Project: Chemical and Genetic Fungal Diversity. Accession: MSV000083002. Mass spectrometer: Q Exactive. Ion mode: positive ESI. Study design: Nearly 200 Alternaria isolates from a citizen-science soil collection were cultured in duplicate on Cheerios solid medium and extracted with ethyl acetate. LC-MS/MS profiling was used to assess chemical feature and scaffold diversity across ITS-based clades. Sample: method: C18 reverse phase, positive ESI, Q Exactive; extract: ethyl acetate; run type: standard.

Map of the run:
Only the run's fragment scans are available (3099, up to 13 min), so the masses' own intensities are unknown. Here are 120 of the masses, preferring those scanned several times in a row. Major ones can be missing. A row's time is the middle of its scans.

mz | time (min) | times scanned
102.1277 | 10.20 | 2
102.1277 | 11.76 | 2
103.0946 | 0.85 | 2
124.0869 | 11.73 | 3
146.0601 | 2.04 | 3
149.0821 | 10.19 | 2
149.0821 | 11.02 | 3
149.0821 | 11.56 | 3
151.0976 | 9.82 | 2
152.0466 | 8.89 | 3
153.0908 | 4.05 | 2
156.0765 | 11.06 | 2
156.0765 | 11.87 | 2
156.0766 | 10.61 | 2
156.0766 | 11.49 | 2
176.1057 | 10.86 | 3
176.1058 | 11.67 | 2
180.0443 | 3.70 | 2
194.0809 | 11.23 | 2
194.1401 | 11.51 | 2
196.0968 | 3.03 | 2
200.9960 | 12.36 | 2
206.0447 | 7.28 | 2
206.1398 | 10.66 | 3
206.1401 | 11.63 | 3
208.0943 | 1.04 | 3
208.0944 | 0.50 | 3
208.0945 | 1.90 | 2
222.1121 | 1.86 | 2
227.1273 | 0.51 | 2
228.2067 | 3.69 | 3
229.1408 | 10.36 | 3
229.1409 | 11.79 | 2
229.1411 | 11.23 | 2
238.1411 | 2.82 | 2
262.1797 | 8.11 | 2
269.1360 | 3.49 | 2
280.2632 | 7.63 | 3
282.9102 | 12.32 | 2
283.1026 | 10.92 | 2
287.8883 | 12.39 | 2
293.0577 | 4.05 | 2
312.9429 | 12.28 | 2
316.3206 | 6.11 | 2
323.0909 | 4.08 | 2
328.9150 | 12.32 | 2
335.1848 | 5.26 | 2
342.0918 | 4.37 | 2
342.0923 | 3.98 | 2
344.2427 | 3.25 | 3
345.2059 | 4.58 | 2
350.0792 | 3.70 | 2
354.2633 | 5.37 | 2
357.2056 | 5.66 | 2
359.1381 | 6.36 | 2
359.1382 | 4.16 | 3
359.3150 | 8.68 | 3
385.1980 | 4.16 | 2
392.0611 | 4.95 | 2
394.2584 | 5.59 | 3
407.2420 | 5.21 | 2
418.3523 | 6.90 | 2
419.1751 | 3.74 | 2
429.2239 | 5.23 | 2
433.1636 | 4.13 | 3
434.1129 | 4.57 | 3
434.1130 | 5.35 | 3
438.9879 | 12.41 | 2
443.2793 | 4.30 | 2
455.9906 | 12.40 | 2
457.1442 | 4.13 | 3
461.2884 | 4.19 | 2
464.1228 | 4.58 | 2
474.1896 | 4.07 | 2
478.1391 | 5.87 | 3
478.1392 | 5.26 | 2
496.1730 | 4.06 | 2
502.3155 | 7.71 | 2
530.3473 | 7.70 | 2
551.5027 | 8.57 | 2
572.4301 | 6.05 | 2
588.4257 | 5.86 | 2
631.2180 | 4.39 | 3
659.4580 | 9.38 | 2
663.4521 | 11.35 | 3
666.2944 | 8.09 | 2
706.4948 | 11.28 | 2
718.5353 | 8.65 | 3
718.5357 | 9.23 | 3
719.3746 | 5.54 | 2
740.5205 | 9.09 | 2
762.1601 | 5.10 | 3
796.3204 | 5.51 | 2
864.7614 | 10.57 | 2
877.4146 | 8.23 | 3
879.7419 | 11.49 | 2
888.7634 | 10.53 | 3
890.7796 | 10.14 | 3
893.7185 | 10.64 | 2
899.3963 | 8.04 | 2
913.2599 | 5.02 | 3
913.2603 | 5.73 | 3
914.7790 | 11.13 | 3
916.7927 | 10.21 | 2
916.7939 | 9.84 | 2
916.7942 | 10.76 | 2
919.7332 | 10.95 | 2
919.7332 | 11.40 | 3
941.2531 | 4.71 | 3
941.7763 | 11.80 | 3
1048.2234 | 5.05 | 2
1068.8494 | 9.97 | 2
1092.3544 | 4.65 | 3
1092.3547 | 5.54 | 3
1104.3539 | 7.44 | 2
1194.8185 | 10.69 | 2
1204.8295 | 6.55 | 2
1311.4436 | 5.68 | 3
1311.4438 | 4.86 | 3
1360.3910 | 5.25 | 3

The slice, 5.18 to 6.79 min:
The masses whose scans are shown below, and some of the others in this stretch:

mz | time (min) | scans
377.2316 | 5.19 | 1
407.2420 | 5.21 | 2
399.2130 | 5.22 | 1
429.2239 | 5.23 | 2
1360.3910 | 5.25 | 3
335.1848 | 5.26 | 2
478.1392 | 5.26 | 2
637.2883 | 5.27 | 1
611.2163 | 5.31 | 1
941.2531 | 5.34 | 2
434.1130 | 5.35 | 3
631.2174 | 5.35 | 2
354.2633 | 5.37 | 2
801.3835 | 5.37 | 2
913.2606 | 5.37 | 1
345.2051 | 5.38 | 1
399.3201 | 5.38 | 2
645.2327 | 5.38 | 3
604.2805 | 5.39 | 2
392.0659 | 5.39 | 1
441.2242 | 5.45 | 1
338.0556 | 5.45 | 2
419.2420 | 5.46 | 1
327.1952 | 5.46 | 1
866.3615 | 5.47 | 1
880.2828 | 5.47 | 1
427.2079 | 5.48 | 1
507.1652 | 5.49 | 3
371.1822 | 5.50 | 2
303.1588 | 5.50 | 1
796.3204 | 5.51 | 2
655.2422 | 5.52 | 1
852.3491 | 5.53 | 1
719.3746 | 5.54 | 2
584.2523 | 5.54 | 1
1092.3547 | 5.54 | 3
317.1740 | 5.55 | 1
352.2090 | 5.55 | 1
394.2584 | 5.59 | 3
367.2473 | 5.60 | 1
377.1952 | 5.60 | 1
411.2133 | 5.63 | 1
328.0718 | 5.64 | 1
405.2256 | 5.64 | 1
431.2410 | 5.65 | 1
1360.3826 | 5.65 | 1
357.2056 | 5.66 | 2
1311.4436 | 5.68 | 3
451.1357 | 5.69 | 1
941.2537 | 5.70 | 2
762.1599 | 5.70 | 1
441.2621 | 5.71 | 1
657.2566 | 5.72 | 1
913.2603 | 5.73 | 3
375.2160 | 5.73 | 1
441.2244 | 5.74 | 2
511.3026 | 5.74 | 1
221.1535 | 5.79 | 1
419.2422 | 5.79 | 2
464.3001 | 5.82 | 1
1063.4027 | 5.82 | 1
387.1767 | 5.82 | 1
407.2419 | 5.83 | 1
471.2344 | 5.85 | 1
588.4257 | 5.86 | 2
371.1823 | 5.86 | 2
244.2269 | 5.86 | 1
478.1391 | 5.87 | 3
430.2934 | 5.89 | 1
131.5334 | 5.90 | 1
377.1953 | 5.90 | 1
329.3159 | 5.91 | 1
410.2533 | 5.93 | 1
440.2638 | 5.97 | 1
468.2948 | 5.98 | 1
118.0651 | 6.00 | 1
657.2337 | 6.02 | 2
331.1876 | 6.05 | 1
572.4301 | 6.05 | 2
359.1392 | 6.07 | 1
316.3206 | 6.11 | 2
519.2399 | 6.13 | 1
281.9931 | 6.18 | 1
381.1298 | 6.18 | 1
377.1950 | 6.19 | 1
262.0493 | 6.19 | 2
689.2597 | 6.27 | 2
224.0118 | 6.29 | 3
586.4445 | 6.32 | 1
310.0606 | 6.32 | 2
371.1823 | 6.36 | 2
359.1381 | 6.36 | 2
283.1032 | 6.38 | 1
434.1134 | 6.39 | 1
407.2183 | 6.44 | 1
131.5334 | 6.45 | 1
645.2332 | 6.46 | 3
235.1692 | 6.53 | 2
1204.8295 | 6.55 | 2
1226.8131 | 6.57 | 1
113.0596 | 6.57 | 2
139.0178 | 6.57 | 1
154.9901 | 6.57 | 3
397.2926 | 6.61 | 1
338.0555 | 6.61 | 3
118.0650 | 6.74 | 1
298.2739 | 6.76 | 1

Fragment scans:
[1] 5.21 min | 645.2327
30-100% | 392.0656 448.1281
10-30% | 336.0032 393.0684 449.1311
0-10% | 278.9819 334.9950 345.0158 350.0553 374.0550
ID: Ion formula probably C33H39O13+. What was isolated is the M+2 isotope of that ion.

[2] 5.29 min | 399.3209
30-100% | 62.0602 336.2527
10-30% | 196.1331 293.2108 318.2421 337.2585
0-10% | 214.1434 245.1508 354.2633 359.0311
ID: Small ions: 62.0602 C2H8NO+. Formula candidates: C22H43N2O4+, score 0.36.

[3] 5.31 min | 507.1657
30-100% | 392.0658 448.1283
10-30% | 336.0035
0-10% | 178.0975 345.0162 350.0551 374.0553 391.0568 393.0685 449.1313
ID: Unknown.

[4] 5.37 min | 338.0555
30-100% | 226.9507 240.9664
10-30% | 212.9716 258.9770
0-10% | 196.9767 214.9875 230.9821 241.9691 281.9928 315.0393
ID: Reads as inorganic or metal-containing ion. Estimated probability 0.80.

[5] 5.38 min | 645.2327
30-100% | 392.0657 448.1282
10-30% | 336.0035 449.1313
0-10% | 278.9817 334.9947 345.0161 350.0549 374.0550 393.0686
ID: Ion formula probably C33H39O13+. What was isolated is the M+2 isotope of that ion.

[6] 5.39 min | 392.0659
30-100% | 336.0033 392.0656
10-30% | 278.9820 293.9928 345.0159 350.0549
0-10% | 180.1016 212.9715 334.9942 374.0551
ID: Mass differences fit H2O to 374.0551, C2H2O to 350.0549, C4H8 to 336.0033. Formula candidates: C14H20NO8P2+, score 0.76; C15H20ClNO7P+, score 0.16. If right, neutral C14H19NO8P2, [M+H]+. Under C14H20NO8P2+: peaks explained: 374.0551 C14H18NO7P2+, 350.0549 C12H18NO7P2+, 336.0033 C10H12NO8P2+, 293.9928 C8H10NO7P2+, 278.9820 C8H9O7P2+, 212.9715 C4H7O6P2+, 180.1016 C10H14NO2+.

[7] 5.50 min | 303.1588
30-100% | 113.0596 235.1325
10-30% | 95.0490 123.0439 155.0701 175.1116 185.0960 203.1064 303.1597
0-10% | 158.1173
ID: Ion formula C18H23O4+; adduct and structure open. Estimated probability 0.98.
Assigned peaks: m/z 303.1597 precursor | m/z 235.1325 C14H19O3+ (loss of C4H4O) | m/z 203.1064 C13H15O2+ | m/z 185.0960 C13H13O+ | m/z 175.1116 C12H15O+ | m/z 155.0701 C8H11O3+ | m/z 123.0439 C7H7O2+ | m/z 113.0596 C6H9O2+ | m/z 95.0490 C6H7O+

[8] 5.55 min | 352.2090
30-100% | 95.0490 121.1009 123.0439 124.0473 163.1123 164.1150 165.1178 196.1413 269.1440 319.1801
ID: Small ions: 123.0439 C7H7O2+, 121.1009 C9H13+, 95.0490 C6H7O+.

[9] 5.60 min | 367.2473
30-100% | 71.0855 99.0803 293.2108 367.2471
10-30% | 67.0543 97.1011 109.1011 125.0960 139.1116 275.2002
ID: Ion formula C21H35O5+; adduct and structure open. Estimated probability 0.96.
Assigned peaks: m/z 367.2471 precursor | m/z 293.2108 C18H29O3+ (loss of C3H6O2) | m/z 275.2002 C18H27O2+ (loss of C3H8O3) | m/z 139.1116 C9H15O+ | m/z 125.0960 C8H13O+ | m/z 109.1011 C8H13+ | m/z 99.0803 C6H11O+ | m/z 97.1011 C7H13+ | m/z 71.0855 C5H11+ | m/z 67.0543 C5H7+

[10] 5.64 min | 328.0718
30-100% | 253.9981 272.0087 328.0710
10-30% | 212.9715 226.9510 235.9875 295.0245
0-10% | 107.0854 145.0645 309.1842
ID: Likely iron adduct ion: FeC12H20N2O5+. Estimated probability 0.50.

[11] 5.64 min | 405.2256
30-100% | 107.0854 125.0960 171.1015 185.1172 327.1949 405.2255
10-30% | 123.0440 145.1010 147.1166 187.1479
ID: Ion formula probably C23H33O6+. Estimated probability 0.78.
Assigned peaks: m/z 405.2255 precursor | m/z 327.1949 C21H27O3+ (loss of C2H6O3) | m/z 187.1479 C14H19+ | m/z 185.1172 C10H17O3+ | m/z 171.1015 C9H15O3+ | m/z 147.1166 C11H15+ | m/z 145.1010 C11H13+ | m/z 125.0960 C8H13O+ | m/z 123.0440 C7H7O2+ | m/z 107.0854 C8H11+

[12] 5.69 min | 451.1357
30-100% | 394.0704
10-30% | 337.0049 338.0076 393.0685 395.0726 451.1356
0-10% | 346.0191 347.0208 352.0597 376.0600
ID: Ion formula C23H24NaO8+; adduct and structure open. This ion alone may not settle the call. Much of the strong signal is not assigned to this ion.

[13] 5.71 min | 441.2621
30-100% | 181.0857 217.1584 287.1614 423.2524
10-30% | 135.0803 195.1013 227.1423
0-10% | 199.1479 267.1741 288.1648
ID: C25H38NaO5+; most likely C25H38O5 as [M+Na]+. No structure assigned. A better scan would help confirm this. Estimated probability 0.79.
Assigned peaks: m/z 287.1614 C16H24NaO3+ | m/z 267.1741 C19H23O+ | m/z 227.1423 C16H19O+ | m/z 217.1584 C15H21O+ | m/z 199.1479 C15H19+ | m/z 195.1013 C11H15O3+ | m/z 181.0857 C10H13O3+ | m/z 135.0803 C9H11O+

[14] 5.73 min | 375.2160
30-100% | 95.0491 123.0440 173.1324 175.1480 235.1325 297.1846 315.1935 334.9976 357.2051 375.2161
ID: Ion formula C22H31O5+; adduct and structure open. Estimated probability 1.00.
Assigned peaks: m/z 375.2161 precursor | m/z 357.2051 C22H29O4+ (loss of H2O) | m/z 297.1846 C20H25O2+ (loss of C2H6O3) | m/z 235.1325 C14H19O3+ | m/z 175.1480 C13H19+ | m/z 173.1324 C13H17+ | m/z 123.0440 C7H7O2+ | m/z 95.0491 C6H7O+

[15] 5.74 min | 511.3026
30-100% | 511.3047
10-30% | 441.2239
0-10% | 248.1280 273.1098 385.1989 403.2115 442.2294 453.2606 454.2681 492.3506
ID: C29H44NaO6+; most likely C29H44O6 as [M+Na]+. No structure assigned. Estimated probability 0.84.
Assigned peaks: m/z 511.3047 precursor | m/z 453.2606 C26H38NaO5+ (loss of C3H6O) | m/z 441.2239 C24H34NaO6+ (loss of C5H10) | m/z 403.2115 C23H31O6+ | m/z 385.1989 C21H30NaO5+ | m/z 273.1098 C14H18NaO4+

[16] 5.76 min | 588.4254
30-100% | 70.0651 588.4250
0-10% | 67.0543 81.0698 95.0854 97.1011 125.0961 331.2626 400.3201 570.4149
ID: Ion formula probably C35H58NO6+. Estimated probability 0.59.
Assigned peaks: m/z 588.4250 precursor | m/z 570.4149 C35H56NO5+ (loss of H2O) | m/z 400.3201 C26H42NO2+ | m/z 331.2626 C22H35O2+ | m/z 125.0961 C8H13O+ | m/z 97.1011 C7H13+ | m/z 95.0854 C7H11+ | m/z 81.0698 C6H9+ | m/z 70.0651 C4H8N+ | m/z 67.0543 C5H7+

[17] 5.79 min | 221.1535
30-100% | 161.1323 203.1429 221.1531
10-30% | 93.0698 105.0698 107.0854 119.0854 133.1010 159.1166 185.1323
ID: C14H21O2+; most likely C14H20O2 as [M+H]+. No structure assigned. Estimated probability 0.85.
Assigned peaks: m/z 221.1531 precursor | m/z 203.1429 C14H19O+ (loss of H2O) | m/z 185.1323 C14H17+ (loss of 2 H2O) | m/z 161.1323 C12H17+ (loss of C2H4O2) | m/z 159.1166 C12H15+ (loss of C2H6O2) | m/z 133.1010 C10H13+ (loss of C4H8O2) | m/z 119.0854 C9H11+ | m/z 107.0854 C8H11+ | m/z 105.0698 C8H9+ | m/z 93.0698 C7H9+

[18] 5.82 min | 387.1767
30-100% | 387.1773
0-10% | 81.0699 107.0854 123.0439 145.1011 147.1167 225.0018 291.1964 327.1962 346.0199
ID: Ion formula probably C20H28NaO6+. Estimated probability 0.57.
Assigned peaks: m/z 387.1773 precursor | m/z 147.1167 C11H15+ | m/z 145.1011 C11H13+ | m/z 123.0439 C7H7O2+ | m/z 107.0854 C8H11+ | m/z 81.0699 C6H9+

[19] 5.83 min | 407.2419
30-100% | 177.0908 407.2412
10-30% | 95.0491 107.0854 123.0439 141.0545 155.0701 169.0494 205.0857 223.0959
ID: C23H35O6+; most likely C23H34O6 as [M+H]+. No structure assigned. Estimated probability 0.91.
Assigned peaks: m/z 407.2412 precursor | m/z 223.0959 C12H15O4+ | m/z 205.0857 C12H13O3+ | m/z 177.0908 C11H13O2+ | m/z 169.0494 C8H9O4+ | m/z 155.0701 C8H11O3+ | m/z 141.0545 C7H9O3+ | m/z 123.0439 C7H7O2+ | m/z 107.0854 C8H11+ | m/z 95.0491 C6H7O+

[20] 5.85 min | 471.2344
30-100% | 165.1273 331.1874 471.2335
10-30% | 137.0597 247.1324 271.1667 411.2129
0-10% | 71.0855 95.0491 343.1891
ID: Ion formula probably C25H36NaO7+. This ion alone may not settle the call. Estimated probability 0.71.
Assigned peaks: m/z 471.2335 precursor | m/z 411.2129 C23H32NaO5+ (loss of C2H4O2) | m/z 343.1891 C21H27O4+ | m/z 331.1874 C18H28NaO4+ | m/z 271.1667 C16H24NaO2+ | m/z 247.1324 C15H19O3+ | m/z 165.1273 C11H17O+ | m/z 137.0597 C8H9O2+ | m/z 95.0491 C6H7O+ | m/z 71.0855 C5H11+

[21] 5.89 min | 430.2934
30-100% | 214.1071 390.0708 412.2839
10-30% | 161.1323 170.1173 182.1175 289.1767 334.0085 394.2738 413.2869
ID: Likely CCC(C)c1c(O)c(C(=O)C2C3C(C)CC(C)CC3C=CC2C2(C)OC2C)c(O)n1C (C26H39NO4, [M+H]+). Estimated probability 0.71.
Assigned peaks: m/z 412.2839 C26H38NO3+ (loss of H2O) | m/z 394.2738 C26H36NO2+ (loss of 2 H2O) | m/z 214.1071 C10H16NO4+ | m/z 182.1175 C10H16NO2+ | m/z 170.1173 C9H16NO2+ | m/z 161.1323 C12H17+
Structure candidates for C26H39NO4 [M+H]+, most likely first: CCC(C)c1c(O)c(C(=O)C2C3C(C)CC(C)CC3C=CC2C2(C)OC2C)c(O)n1C, p=71% | C=C(C(C)O)C1C=CC2CC(C)CC(C)C2C1C(O)=C1C(=O)C(C(C)CC)N(C)C1=O, p=8% | CC1=CC2CC(C)CC(C)C2C(C(=O)C2=C(O)C(C(C)C)N(C)C2=O)C1C1(C)OC1C, p=3% | other, p=18%

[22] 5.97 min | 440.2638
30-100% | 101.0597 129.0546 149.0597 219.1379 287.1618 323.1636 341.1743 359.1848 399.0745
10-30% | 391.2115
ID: C23H38NO7+; most likely C23H34O7 as [M+NH4]+. No structure assigned. Estimated probability 0.97.
Assigned peaks: m/z 391.2115 C22H31O6+ | m/z 359.1848 C21H27O5+ | m/z 341.1743 C21H25O4+ | m/z 323.1636 C21H23O3+ | m/z 219.1379 C14H19O2+ | m/z 149.0597 C9H9O2+ | m/z 129.0546 C6H9O3+ | m/z 101.0597 C5H9O2+

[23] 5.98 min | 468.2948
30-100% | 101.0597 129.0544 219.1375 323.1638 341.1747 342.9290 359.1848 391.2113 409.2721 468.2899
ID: Small ions: 129.0544 C6H9O3+, 101.0597 C5H9O2+.

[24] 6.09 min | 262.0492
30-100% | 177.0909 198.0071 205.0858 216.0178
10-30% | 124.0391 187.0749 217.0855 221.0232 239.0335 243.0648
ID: Likely calcium adduct ion: CaC7H15N4O2Cl+. Estimated probability 0.64.

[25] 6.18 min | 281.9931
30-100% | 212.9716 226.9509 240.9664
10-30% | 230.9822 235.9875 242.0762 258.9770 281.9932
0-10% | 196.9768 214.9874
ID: Reads as inorganic or metal-containing ion. Estimated probability 0.80.

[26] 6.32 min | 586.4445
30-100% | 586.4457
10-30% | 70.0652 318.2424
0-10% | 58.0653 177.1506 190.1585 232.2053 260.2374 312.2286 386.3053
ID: Small ions: 70.0652 C4H8N+, 58.0653 C3H8N+.

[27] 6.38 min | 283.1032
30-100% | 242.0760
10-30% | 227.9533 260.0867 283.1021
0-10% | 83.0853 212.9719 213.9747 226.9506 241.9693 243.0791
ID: Small ions: 83.0853 C6H11+. Formula candidates: C11H15N4O5+, score 0.09.

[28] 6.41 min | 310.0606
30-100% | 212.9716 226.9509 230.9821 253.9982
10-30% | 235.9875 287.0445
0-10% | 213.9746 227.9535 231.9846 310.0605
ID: Reads as inorganic or metal-containing ion. Estimated probability 0.80.

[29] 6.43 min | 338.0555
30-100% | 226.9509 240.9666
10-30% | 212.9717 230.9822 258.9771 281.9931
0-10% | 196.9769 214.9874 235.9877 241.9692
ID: Reads as inorganic or metal-containing ion. Estimated probability 0.80.

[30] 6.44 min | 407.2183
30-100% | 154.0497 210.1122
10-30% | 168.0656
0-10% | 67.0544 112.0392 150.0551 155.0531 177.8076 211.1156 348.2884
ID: Small ions: 168.0656 C8H10NO3+, 154.0497 C7H8NO3+. Formula candidates: C21H31N2O6+, score 0.10.

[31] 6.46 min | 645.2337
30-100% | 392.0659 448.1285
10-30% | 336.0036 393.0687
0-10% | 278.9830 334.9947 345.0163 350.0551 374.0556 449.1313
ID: Formula candidates: C27H42N4O10PS+, score 0.10.

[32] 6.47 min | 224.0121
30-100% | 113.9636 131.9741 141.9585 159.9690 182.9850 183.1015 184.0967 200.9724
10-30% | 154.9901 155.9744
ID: Likely iron adduct ion: FeC7H10N3O2+. Estimated probability 0.90.

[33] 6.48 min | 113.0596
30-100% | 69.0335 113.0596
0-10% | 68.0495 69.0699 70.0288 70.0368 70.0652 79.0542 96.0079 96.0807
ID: Tentatively (Hydroxyethyl)methacrylate, C=C(C)C(=O)OCCO (C6H10O3, [M+H-H2O]+). Estimated probability 0.67.
Assigned peaks: m/z 113.0596 precursor | m/z 69.0699 C5H9+ (loss of CO2) | m/z 69.0335 C4H5O+ (loss of C2H4O)
Structure candidates for C6H10O3 [M+H-H2O]+, most likely first: (Hydroxyethyl)methacrylate, C=C(C)C(=O)OCCO, p=67% | other, p=33%

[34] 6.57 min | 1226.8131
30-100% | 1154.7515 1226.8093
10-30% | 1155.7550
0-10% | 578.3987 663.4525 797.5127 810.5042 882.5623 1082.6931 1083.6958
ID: [M+Na]+ of C61H109N11O13; probably Leucinostatin B, CCC(=O)CC(O)CC(C)CC(NC(=O)C1CC(C)CN1C(=O)C=CC(C)CC)C(=O)NC(C(=O)NC(C)(C)C(=O)NC(CC(C)C)C(=O)NC(CC(C)C)C(=O)NC(C)(C)C(=O)NC(C)(C)C(=O)NCCC(=O)NC(C)CNC)C(O)C(C)C or a near isomer. Estimated probability 0.77.

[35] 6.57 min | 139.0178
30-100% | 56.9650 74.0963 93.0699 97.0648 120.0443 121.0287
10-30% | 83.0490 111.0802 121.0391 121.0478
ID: Likely calcium adduct ion: CaC4H7N2O+. A better scan would help confirm this. Estimated probability 0.77.

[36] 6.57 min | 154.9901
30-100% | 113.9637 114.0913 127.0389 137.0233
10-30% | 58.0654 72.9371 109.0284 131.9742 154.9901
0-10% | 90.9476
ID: Likely iron adduct ion: FeC4H7N2O+. A better scan would help confirm this. Estimated probability 0.91.

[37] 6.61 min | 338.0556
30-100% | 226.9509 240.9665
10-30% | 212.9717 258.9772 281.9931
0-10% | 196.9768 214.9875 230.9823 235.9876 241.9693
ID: Reads as inorganic or metal-containing ion. Estimated probability 0.80.

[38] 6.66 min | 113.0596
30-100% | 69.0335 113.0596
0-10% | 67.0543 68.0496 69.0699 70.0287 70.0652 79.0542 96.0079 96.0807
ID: Tentatively (Hydroxyethyl)methacrylate, C=C(C)C(=O)OCCO (C6H10O3, [M+H-H2O]+). Estimated probability 0.67.
Assigned peaks: m/z 113.0596 precursor | m/z 69.0699 C5H9+ (loss of CO2) | m/z 69.0335 C4H5O+ (loss of C2H4O)
Structure candidates for C6H10O3 [M+H-H2O]+, most likely first: (Hydroxyethyl)methacrylate, C=C(C)C(=O)OCCO, p=67% | other, p=33%

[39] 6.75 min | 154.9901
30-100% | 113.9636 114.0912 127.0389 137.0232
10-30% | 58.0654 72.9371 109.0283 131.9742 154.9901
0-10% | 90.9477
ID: Likely iron adduct ion: FeC4H7N2O+. A better scan would help confirm this. Estimated probability 0.91.

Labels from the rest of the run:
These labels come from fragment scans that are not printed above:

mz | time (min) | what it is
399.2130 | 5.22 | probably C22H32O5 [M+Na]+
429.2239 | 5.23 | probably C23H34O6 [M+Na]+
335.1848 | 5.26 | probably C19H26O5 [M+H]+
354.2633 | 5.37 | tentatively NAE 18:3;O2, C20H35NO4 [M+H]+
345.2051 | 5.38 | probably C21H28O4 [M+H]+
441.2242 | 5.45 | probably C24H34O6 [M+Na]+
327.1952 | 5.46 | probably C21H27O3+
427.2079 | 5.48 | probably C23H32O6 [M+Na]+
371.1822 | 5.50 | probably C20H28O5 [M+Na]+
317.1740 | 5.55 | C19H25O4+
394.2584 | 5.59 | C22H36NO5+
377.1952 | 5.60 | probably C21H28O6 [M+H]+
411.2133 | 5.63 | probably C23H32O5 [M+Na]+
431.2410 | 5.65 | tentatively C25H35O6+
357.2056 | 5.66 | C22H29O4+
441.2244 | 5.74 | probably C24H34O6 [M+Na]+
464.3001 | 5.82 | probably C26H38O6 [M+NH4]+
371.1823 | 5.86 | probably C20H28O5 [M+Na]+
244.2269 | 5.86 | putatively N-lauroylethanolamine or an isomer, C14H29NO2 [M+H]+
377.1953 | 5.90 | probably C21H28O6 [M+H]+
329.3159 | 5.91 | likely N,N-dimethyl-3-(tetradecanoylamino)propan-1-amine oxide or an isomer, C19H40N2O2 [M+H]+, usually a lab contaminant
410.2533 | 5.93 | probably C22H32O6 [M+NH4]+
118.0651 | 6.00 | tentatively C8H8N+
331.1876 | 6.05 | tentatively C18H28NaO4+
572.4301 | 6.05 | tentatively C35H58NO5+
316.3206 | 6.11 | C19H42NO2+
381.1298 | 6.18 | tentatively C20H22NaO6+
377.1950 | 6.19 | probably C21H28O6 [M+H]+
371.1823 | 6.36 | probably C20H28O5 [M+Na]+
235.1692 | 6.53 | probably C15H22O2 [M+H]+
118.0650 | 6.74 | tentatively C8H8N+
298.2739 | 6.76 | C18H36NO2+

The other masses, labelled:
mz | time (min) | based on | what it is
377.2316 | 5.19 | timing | probably [M+H]+ of the molecule that gives 399.2130 (C22H32O5)
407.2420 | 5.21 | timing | probably [M+H]+ of the molecule that gives 429.2239 (C23H34O6)
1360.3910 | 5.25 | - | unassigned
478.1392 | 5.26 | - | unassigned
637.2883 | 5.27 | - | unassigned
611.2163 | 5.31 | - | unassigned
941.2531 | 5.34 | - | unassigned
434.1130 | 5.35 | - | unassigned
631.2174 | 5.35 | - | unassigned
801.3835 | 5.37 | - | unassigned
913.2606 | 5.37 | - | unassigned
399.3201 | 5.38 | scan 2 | unassigned
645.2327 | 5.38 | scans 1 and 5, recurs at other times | perhaps an isotope peak of C33H39O13+ (perhaps background, or a peak's tail)
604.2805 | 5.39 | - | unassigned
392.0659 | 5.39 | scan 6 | unassigned
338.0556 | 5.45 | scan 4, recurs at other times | probably an inorganic or metal-containing ion (perhaps background, or a peak's tail)
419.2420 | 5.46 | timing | probably [M+H]+ of the molecule that gives 441.2242 (C24H34O6)
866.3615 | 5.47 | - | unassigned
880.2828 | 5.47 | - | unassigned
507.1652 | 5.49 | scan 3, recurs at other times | unassigned (perhaps background, or a peak's tail)
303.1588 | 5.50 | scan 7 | C18H23O4+
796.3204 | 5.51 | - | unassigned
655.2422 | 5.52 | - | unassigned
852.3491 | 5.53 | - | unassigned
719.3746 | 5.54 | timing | probably [2M+Na]+ of the molecule that gives 371.1822 (C20H28O5)
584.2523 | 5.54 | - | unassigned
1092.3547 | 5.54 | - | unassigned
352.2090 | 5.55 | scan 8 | unassigned
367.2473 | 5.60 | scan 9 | C21H35O5+
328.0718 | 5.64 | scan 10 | probably an iron adduct ion
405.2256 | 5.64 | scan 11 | tentatively C23H33O6+
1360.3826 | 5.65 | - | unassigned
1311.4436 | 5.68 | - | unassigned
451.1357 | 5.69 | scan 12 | probably C23H24NaO8+ (the spectrum may be mixed)
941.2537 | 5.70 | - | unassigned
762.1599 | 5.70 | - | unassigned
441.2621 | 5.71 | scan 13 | probably C25H38O5 [M+Na]+
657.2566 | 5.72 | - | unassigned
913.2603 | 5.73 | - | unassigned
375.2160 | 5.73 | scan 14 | C22H31O5+
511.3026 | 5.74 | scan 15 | probably C29H44O6 [M+Na]+
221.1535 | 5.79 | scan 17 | probably C14H20O2 [M+H]+
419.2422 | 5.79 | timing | probably [M+H]+ of the molecule that gives 441.2244 (C24H34O6)
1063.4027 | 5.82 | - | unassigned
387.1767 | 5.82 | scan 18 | tentatively C20H28NaO6+
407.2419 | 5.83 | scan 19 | probably C23H34O6 [M+H]+
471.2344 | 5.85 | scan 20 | tentatively C25H36NaO7+
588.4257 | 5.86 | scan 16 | tentatively C35H58NO6+
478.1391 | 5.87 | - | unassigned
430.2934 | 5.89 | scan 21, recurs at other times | likely CCC(C)c1c(O)c(C(=O)C2C3C(C)CC(C)CC3C=CC2C2(C)OC2C)c(O)n1C, C26H39NO4 [M+H]+ (perhaps background, or a peak's tail)
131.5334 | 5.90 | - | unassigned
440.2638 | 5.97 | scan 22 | probably C23H34O7 [M+NH4]+
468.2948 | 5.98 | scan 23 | unassigned
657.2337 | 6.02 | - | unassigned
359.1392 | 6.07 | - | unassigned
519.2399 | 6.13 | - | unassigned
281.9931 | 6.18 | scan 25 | probably an inorganic or metal-containing ion
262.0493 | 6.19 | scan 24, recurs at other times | probably a calcium adduct ion (perhaps background, or a peak's tail)
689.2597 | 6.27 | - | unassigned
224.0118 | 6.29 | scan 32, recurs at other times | probably an iron adduct ion (perhaps background, or a peak's tail)
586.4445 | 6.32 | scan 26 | unassigned
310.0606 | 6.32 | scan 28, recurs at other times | probably an inorganic or metal-containing ion (perhaps background, or a peak's tail)
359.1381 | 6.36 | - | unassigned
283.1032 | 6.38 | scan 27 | unassigned
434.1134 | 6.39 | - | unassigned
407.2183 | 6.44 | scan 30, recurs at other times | unassigned (perhaps background, or a peak's tail)
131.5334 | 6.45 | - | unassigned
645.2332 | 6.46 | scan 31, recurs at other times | unassigned (perhaps background, or a peak's tail)
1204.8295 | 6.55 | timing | probably [M+H]+ of the molecule that gives 1226.8131 (likely Leucinostatin B or an isomer)
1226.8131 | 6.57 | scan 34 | likely Leucinostatin B or an isomer, C61H109N11O13 [M+Na]+
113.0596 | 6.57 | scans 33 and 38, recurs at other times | tentatively (Hydroxyethyl)methacrylate, C6H10O3 [M+H-H2O]+, usually a lab contaminant (perhaps background, or a peak's tail)
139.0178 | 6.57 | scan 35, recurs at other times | probably a calcium adduct ion (perhaps background, or a peak's tail)
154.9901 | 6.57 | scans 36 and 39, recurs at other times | probably an iron adduct ion (perhaps background, or a peak's tail)
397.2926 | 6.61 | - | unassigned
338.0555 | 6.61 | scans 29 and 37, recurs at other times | probably an inorganic or metal-containing ion (perhaps background, or a peak's tail)

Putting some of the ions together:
- At 5.22 min, 2 masses probably come from one molecule, C22H32O5: 399.2130 [M+Na]+ and 377.2316 [M+H]+.
- At 5.23 min, 2 masses probably come from one molecule, C23H34O6: 429.2239 [M+Na]+ and 407.2420 [M+H]+.
- At 5.45 min, 2 masses probably come from one molecule, C24H34O6: 441.2242 [M+Na]+ and 419.2420 [M+H]+.
- At 5.50 min, 2 masses probably come from one molecule, C20H28O5: 371.1822 [M+Na]+ and 719.3746 [2M+Na]+.
- At 5.74 min, 2 masses probably come from one molecule, C24H34O6: 441.2244 [M+Na]+ and 419.2422 [M+H]+.
- At 6.57 min, 2 masses probably come from one molecule, likely Leucinostatin B or an isomer (C61H109N11O13): 1226.8131 [M+Na]+ and 1204.8295 [M+H]+.